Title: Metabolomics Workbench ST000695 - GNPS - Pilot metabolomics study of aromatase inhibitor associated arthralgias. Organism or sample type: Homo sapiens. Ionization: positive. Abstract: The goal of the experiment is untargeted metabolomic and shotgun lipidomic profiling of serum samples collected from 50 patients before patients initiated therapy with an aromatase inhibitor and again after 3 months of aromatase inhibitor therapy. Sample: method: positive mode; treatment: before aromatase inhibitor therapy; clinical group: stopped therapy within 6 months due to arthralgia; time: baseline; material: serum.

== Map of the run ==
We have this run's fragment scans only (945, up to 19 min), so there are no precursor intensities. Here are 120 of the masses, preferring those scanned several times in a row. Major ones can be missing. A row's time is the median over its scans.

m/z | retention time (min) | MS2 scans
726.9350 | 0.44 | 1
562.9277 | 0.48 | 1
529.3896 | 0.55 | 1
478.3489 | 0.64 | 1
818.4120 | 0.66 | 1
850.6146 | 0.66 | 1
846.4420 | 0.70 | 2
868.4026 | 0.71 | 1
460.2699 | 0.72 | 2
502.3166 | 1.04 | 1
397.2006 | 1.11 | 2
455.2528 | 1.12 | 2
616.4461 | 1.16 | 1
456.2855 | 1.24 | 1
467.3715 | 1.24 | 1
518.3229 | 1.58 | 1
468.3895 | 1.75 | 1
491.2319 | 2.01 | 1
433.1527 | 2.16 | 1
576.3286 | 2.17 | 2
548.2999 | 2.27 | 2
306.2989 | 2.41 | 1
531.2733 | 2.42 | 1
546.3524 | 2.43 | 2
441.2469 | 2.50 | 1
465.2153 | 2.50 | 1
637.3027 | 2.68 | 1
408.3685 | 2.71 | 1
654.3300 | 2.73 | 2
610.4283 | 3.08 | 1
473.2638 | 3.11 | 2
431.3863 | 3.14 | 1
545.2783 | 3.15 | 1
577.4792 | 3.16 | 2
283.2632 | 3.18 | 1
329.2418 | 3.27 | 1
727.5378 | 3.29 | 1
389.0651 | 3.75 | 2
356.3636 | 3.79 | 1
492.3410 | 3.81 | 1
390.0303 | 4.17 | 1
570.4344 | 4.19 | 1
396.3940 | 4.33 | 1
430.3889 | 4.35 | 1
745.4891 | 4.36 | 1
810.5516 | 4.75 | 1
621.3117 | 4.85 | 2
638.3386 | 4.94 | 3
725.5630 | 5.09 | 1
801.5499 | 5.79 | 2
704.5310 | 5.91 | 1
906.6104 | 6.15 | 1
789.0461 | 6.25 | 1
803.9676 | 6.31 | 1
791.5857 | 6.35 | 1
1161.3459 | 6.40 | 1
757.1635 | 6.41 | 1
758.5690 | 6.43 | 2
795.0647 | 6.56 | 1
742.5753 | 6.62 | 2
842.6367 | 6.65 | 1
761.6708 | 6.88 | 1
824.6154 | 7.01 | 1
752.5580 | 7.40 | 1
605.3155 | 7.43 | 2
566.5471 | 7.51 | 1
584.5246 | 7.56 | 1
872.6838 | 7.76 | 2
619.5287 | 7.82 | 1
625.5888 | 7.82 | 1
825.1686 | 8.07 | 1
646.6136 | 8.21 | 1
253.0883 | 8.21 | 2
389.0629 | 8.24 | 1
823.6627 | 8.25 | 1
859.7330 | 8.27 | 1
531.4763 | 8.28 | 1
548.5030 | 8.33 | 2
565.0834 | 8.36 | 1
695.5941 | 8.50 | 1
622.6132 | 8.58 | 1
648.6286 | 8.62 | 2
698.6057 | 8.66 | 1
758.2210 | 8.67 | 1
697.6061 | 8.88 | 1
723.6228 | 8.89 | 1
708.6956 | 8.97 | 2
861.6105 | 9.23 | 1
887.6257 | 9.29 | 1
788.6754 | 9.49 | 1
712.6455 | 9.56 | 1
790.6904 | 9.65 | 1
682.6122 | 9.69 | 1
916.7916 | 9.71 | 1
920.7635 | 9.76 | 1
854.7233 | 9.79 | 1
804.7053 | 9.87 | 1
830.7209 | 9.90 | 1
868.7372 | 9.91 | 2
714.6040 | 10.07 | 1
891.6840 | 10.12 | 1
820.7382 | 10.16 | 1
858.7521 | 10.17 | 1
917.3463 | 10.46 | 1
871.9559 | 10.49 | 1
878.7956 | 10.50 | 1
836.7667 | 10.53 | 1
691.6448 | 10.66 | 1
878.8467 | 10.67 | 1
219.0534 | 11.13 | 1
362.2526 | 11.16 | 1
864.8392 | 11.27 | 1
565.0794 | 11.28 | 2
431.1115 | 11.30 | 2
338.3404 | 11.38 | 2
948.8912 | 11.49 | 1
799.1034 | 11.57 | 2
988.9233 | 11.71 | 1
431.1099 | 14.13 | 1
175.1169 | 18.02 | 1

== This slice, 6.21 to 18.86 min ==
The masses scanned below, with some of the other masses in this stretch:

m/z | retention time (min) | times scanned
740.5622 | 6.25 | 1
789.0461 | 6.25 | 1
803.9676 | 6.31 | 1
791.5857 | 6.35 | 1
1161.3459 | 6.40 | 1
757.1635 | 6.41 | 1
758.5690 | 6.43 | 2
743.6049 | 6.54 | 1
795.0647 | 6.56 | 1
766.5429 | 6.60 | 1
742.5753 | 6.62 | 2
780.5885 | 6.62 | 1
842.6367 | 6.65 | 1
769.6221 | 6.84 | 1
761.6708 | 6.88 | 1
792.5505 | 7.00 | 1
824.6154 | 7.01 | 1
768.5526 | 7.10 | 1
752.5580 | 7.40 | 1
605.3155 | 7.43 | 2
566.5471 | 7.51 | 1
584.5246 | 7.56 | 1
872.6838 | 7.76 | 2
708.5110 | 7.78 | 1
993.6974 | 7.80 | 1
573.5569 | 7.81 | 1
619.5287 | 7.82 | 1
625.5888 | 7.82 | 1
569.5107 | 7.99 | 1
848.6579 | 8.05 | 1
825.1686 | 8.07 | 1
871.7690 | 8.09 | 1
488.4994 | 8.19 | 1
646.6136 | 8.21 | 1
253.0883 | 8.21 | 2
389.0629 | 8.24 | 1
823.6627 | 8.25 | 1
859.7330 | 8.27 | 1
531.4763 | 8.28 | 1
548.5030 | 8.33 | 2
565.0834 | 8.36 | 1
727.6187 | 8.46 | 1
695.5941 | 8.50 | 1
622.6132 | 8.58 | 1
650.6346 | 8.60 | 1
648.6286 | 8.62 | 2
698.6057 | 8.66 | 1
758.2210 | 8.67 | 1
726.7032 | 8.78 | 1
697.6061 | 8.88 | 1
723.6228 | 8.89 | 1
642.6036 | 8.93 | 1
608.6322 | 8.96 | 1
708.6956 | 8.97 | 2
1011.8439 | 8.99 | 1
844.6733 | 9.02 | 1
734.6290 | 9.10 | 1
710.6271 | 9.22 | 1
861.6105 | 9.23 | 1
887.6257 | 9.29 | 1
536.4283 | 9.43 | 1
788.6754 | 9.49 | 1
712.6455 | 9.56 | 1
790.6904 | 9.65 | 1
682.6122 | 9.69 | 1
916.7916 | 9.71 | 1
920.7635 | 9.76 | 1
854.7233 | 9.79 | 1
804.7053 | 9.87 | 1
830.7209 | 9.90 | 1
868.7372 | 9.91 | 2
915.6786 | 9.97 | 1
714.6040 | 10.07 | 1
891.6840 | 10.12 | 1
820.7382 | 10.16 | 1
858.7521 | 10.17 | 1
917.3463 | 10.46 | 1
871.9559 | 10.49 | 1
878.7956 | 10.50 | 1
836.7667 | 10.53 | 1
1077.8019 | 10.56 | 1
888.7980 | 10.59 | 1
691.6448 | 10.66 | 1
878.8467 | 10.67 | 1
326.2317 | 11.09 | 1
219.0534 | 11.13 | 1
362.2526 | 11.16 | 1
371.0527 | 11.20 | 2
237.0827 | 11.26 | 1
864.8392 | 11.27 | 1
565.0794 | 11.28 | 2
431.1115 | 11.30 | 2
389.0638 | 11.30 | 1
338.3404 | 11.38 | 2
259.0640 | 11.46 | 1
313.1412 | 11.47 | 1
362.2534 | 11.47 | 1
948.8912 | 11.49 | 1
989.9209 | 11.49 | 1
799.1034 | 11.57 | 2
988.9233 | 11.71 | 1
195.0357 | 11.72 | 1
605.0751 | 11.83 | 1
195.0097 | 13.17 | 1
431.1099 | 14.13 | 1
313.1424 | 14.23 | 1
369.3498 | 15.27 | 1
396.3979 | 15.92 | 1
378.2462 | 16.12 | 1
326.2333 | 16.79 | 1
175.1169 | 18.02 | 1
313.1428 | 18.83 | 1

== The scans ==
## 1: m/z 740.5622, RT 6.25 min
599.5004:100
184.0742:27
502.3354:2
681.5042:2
Best ion formula, uncertain: C42H79NO7P+. A better scan would help confirm this.

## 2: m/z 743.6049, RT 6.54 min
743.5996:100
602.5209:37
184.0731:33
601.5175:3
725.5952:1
[M+H]+ of SM 37:2;O2, C42H83N2O6P (rule-based lipid annotation). Only the total of carbons and double bonds is known.

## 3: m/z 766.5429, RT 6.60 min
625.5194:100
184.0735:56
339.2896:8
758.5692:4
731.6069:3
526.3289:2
Fragment formulas: 339.2896 C21H39O3+, 184.0735 C5H15NO4P+. The ion is C43H77NO8P+. (p = 1.00)

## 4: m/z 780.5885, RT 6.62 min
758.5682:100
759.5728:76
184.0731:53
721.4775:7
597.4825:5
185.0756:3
Precursor ion composition C45H83NO7P+; no structure assigned.

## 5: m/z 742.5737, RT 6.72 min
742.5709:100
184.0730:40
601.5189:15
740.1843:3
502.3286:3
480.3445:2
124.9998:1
ether phosphatidylcholine; PC O-34:3; C42H80NO7P; [M+H]+.

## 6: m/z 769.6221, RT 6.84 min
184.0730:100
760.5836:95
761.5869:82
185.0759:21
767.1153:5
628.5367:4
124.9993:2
Level 4: C44H86N2O6P+.

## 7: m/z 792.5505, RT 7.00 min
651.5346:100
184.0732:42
The ion is C45H79NO8P+. (p = 0.98)

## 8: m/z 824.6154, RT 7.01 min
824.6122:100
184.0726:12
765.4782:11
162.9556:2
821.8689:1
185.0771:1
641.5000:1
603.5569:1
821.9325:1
The ion is best explained as C47H87NO8P+.

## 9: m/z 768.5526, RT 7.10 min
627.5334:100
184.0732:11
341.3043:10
The ion is C43H79NO8P+. (p = 0.99)

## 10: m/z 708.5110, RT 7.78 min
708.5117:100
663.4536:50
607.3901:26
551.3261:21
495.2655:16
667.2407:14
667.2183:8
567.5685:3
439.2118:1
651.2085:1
Precursor loses C2H7N to 663.4536. Formula candidates: C44H71NO4P+, score 0.11. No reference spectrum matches.

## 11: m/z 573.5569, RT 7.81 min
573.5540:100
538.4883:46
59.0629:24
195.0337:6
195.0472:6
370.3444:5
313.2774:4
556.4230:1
Best ion formula, uncertain: C34H73N2O4+. Another ion of the same compound would help confirm this.

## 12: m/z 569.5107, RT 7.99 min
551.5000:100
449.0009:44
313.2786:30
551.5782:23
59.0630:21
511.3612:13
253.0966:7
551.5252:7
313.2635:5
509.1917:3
Precursor loses H2O to 551.5000. Best ion formula, uncertain: C35H69O5+. Another ion of the same compound would help confirm this.

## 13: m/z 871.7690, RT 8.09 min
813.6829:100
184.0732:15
Best ion formula, uncertain: C51H103N2O8+. Much of the strong signal is not assigned to this ion.

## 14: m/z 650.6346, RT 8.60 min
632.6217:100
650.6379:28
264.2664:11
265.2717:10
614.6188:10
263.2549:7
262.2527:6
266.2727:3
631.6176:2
Best ion formula, uncertain: C42H82NO3+. What was isolated is the M+2 isotope of that ion.

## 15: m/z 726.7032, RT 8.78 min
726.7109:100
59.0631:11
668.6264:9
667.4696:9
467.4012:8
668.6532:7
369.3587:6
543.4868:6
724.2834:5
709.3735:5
Best ion formula, uncertain: C49H90NO2+. What was isolated is the M+2 isotope of that ion.

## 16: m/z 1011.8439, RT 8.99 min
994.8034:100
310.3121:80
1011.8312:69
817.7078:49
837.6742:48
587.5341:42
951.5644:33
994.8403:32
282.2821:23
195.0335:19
Fragments: 837.6742 C50H94O7P+, 310.3121 C20H40NO+. Best ion formula, uncertain: C59H116N2O8P+. (p = 0.80)

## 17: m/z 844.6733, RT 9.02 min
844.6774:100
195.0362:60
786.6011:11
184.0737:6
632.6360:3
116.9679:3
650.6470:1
Best ion formula, uncertain: C48H95NO8P+. A better scan would help confirm this. (p = 0.53)

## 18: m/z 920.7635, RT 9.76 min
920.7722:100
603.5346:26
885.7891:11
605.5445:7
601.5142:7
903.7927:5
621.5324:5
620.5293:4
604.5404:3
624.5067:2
Best ion formula, uncertain: C59H100NO6+.

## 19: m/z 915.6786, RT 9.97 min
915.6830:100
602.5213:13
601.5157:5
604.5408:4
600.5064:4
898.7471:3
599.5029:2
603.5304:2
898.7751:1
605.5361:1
Likely siloxane background ion. A better scan would help confirm this. (p = 0.93)

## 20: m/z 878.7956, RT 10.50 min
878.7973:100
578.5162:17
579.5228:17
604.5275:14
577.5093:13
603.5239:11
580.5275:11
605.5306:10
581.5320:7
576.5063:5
No formula scored well. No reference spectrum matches. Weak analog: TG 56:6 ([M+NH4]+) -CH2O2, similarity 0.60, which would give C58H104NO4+.

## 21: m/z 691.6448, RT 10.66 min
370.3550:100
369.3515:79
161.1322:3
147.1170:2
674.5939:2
Formula candidates: C42H83N4O3+, score 0.12. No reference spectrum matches.

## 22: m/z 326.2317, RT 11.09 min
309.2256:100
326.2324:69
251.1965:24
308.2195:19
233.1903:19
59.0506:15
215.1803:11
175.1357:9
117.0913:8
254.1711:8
The ion is C18H32NO4+. May be an in-source fragment.

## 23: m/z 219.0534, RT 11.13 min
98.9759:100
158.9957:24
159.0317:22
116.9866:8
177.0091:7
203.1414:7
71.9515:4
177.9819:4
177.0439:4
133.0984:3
Likely metal adduct ion. (p = 0.60)

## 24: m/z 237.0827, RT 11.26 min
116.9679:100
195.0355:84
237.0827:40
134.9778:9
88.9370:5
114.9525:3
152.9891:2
Likely inorganic or metal-containing ion. (p = 0.93)

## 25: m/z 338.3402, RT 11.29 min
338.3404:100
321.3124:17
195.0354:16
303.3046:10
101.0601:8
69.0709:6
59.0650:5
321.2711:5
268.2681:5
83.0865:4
Precursor loses H2O + NH3 to 303.3046. The ion is C22H44NO+. A better scan would help confirm this.

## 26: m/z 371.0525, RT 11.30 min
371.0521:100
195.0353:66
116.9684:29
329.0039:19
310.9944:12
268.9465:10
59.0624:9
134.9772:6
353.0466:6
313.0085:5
Likely metal adduct ion. A better scan would help confirm this. (p = 0.73)

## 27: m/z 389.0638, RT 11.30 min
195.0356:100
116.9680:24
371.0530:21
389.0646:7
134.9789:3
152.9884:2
Possibly a dimer of the ion at 195.0356. Precursor loses H2O to 371.0530. No formula scored well. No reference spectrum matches.

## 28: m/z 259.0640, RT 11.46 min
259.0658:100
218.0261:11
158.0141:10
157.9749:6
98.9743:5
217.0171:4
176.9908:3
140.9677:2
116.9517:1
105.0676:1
Precursor loses C3H6 to 217.0171. No formula scored well. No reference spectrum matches.

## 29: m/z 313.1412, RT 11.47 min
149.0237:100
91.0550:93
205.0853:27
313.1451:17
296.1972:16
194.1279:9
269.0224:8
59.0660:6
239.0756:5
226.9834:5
[M+H]+ of C19H20O4; a weak lead is Benzyl butyl phthalate, CCCCOC(=O)c1ccccc1C(=O)OCc1ccccc1 or something close to it. A better scan would help confirm this. (p = 0.55)

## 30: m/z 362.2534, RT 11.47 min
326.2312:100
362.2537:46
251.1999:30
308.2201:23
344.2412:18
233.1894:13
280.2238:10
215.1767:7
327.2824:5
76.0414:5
Best ion formula, uncertain: C18H36NO6+. The call may need more than this one scan. (p = 0.58).
Chance of each structure for C18H35NO6 [M+H]+:
O=C(O)CNC(=O)CCCCCCCC(O)C(O)CCCCCCO (in silico): 10%
something else: 90%

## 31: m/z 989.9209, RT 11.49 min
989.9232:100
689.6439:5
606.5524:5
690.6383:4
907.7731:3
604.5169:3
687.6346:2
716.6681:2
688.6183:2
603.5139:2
Best ion formula, uncertain: C62H121N2O6+. Another ion of the same compound would help confirm this. (p = 0.67)

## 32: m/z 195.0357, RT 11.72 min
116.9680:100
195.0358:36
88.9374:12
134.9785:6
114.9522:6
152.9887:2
Likely inorganic or metal-containing ion. (p = 0.80)

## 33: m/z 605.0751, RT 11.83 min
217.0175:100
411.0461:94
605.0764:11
Formula candidates: C30H23O10P2+, score 0.19. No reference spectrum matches.

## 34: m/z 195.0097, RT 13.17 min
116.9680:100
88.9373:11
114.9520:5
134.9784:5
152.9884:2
Likely inorganic or metal-containing ion. (p = 0.80)

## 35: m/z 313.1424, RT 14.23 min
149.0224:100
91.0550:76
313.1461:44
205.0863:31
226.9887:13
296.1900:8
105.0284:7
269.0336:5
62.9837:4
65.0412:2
Low-mass fragments fit 91.0550 C7H7+. Formula candidates: C14H22ClN4O2+, score 0.10. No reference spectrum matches.

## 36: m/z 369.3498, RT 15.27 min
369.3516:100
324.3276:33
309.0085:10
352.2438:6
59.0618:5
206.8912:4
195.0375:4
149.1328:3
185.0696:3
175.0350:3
Low-mass fragments fit 149.1328 C11H17+. No formula scored well. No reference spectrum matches.

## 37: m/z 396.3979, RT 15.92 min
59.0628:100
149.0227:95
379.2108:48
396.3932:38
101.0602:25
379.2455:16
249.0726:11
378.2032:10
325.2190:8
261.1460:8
Low-mass fragments fit 101.0602 C5H9O2+. No formula scored well. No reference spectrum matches.

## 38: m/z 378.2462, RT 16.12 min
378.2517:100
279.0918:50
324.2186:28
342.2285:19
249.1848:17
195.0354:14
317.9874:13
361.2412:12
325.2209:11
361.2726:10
Likely formula C18H35NO7 ([M+H]+, ion C18H36NO7+).

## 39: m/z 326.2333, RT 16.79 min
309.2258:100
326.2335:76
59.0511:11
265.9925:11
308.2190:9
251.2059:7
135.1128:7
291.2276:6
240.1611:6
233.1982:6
Best ion formula, uncertain: C18H32NO4+. The call may need more than this one scan.

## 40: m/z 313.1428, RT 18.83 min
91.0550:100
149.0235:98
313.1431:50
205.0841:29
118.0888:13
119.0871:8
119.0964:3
Fragments: 149.0235 C8H5O3+, 91.0550 C7H7+. [M+H]+ of C19H20O4; probably Benzyl butyl phthalate, CCCCOC(=O)c1ccccc1C(=O)OCc1ccccc1 or a near isomer. (p = 0.81). Likely class: Benzene and substituted derivatives.
Chance of each structure for C19H20O4 [M+H]+:
Benzyl butyl phthalate, CCCCOC(=O)c1ccccc1C(=O)OCc1ccccc1: 45%
something else: 55%

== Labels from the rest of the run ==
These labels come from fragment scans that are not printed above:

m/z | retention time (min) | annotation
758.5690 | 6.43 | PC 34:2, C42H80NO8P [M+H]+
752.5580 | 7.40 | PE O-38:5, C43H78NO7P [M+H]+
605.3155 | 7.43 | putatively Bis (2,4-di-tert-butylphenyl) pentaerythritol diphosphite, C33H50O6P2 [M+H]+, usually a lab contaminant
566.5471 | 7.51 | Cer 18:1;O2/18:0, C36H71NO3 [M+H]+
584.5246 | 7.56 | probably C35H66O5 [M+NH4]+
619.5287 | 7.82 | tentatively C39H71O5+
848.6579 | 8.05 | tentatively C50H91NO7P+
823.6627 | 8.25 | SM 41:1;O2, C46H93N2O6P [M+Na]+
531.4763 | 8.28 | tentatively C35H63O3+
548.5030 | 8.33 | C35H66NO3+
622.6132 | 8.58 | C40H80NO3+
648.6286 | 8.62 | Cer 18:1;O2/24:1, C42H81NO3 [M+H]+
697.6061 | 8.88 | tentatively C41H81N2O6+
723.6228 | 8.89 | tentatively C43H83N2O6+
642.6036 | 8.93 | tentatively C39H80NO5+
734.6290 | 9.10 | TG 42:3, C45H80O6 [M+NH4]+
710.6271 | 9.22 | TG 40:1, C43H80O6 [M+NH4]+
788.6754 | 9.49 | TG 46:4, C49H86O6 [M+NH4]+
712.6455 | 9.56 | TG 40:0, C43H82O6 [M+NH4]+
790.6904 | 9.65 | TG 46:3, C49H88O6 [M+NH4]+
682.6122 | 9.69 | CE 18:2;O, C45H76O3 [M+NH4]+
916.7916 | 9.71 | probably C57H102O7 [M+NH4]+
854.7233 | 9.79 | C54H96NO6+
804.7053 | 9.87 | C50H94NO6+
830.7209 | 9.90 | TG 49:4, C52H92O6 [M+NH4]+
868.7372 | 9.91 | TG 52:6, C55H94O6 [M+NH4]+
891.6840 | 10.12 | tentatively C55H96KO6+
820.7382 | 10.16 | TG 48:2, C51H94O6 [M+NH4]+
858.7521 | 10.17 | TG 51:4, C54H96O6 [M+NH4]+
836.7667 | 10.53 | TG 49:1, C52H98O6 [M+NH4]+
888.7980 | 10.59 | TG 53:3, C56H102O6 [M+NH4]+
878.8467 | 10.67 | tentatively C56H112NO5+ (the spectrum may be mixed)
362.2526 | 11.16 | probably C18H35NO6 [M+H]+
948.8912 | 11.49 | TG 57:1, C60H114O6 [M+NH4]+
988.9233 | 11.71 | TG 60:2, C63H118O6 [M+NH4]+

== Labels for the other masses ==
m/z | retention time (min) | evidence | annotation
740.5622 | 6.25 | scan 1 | tentatively C42H79NO7P+
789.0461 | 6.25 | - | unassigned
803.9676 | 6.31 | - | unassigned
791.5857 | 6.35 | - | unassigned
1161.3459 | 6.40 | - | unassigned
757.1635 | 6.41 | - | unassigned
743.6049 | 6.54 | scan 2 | SM 37:2;O2, C42H83N2O6P [M+H]+
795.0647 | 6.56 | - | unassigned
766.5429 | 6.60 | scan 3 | C43H77NO8P+
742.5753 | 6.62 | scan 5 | PC O-34:3, C42H80NO7P [M+H]+
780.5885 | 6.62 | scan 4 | C45H83NO7P+
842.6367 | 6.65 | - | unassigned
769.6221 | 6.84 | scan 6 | C44H86N2O6P+
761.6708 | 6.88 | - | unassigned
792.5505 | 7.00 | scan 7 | C45H79NO8P+
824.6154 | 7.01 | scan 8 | C47H87NO8P+
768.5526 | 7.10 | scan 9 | C43H79NO8P+
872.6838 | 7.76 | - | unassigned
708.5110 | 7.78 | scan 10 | unassigned
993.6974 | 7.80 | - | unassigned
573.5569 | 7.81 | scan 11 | tentatively C34H73N2O4+
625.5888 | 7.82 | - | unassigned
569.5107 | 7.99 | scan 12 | tentatively C35H69O5+
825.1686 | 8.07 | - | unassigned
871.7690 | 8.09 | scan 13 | tentatively C51H103N2O8+ (the spectrum may be mixed)
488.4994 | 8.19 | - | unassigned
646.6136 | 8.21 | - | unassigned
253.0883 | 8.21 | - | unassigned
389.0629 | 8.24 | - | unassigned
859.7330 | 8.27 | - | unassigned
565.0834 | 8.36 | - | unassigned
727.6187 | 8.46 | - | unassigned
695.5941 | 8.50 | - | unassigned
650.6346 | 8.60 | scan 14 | perhaps an isotope peak of C42H82NO3+
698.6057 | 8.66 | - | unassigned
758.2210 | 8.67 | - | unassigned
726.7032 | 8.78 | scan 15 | perhaps an isotope peak of C49H90NO2+
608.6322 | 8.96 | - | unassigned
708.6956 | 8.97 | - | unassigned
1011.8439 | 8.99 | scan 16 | tentatively C59H116N2O8P+
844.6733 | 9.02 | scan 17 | tentatively C48H95NO8P+
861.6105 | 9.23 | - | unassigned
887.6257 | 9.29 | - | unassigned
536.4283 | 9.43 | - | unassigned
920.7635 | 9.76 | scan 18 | perhaps an isotope peak of C59H100NO6+
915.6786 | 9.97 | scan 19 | probably a siloxane background ion
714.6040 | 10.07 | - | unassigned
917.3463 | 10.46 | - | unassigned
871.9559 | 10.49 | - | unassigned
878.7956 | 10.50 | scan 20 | unassigned
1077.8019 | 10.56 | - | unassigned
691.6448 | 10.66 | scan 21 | unassigned
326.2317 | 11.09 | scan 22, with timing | probably [M+H-2H2O]+ of the molecule that gives 362.2526 (C18H35NO6)
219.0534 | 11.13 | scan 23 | probably a metal adduct ion
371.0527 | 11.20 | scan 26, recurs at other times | probably a metal adduct ion (perhaps background, or a peak's tail)
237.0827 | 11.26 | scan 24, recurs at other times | probably an inorganic or metal-containing ion (perhaps background, or a peak's tail)
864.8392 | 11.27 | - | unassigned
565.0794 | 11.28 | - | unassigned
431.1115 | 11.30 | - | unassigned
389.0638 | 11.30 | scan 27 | unassigned
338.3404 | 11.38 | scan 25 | probably C22H44NO+
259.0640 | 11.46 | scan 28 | unassigned
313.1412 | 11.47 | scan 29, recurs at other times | tentatively Benzyl butyl phthalate or an isomer, C19H20O4 [M+H]+, usually a lab contaminant (perhaps background, or a peak's tail)
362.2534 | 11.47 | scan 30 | tentatively C18H36NO6+
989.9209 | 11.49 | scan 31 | tentatively C62H121N2O6+
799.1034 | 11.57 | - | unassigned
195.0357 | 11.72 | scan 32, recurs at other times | probably an inorganic or metal-containing ion (perhaps background, or a peak's tail)
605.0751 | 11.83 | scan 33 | unassigned
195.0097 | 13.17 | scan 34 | probably an inorganic or metal-containing ion
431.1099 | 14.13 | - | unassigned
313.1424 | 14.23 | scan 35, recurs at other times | unassigned (perhaps background, or a peak's tail)
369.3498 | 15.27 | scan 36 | unassigned
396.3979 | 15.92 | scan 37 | unassigned
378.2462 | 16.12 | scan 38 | probably C18H35NO7 [M+H]+
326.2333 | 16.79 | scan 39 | tentatively C18H32NO4+
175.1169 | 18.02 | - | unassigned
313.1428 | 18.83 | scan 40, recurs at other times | likely Benzyl butyl phthalate or an isomer, C19H20O4 [M+H]+, usually a lab contaminant (perhaps background, or a peak's tail)

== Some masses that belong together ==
- At 11.16 min, 2 masses probably come from one molecule, C18H35NO6: 362.2526 [M+H]+ and 326.2317 [M+H-2H2O]+.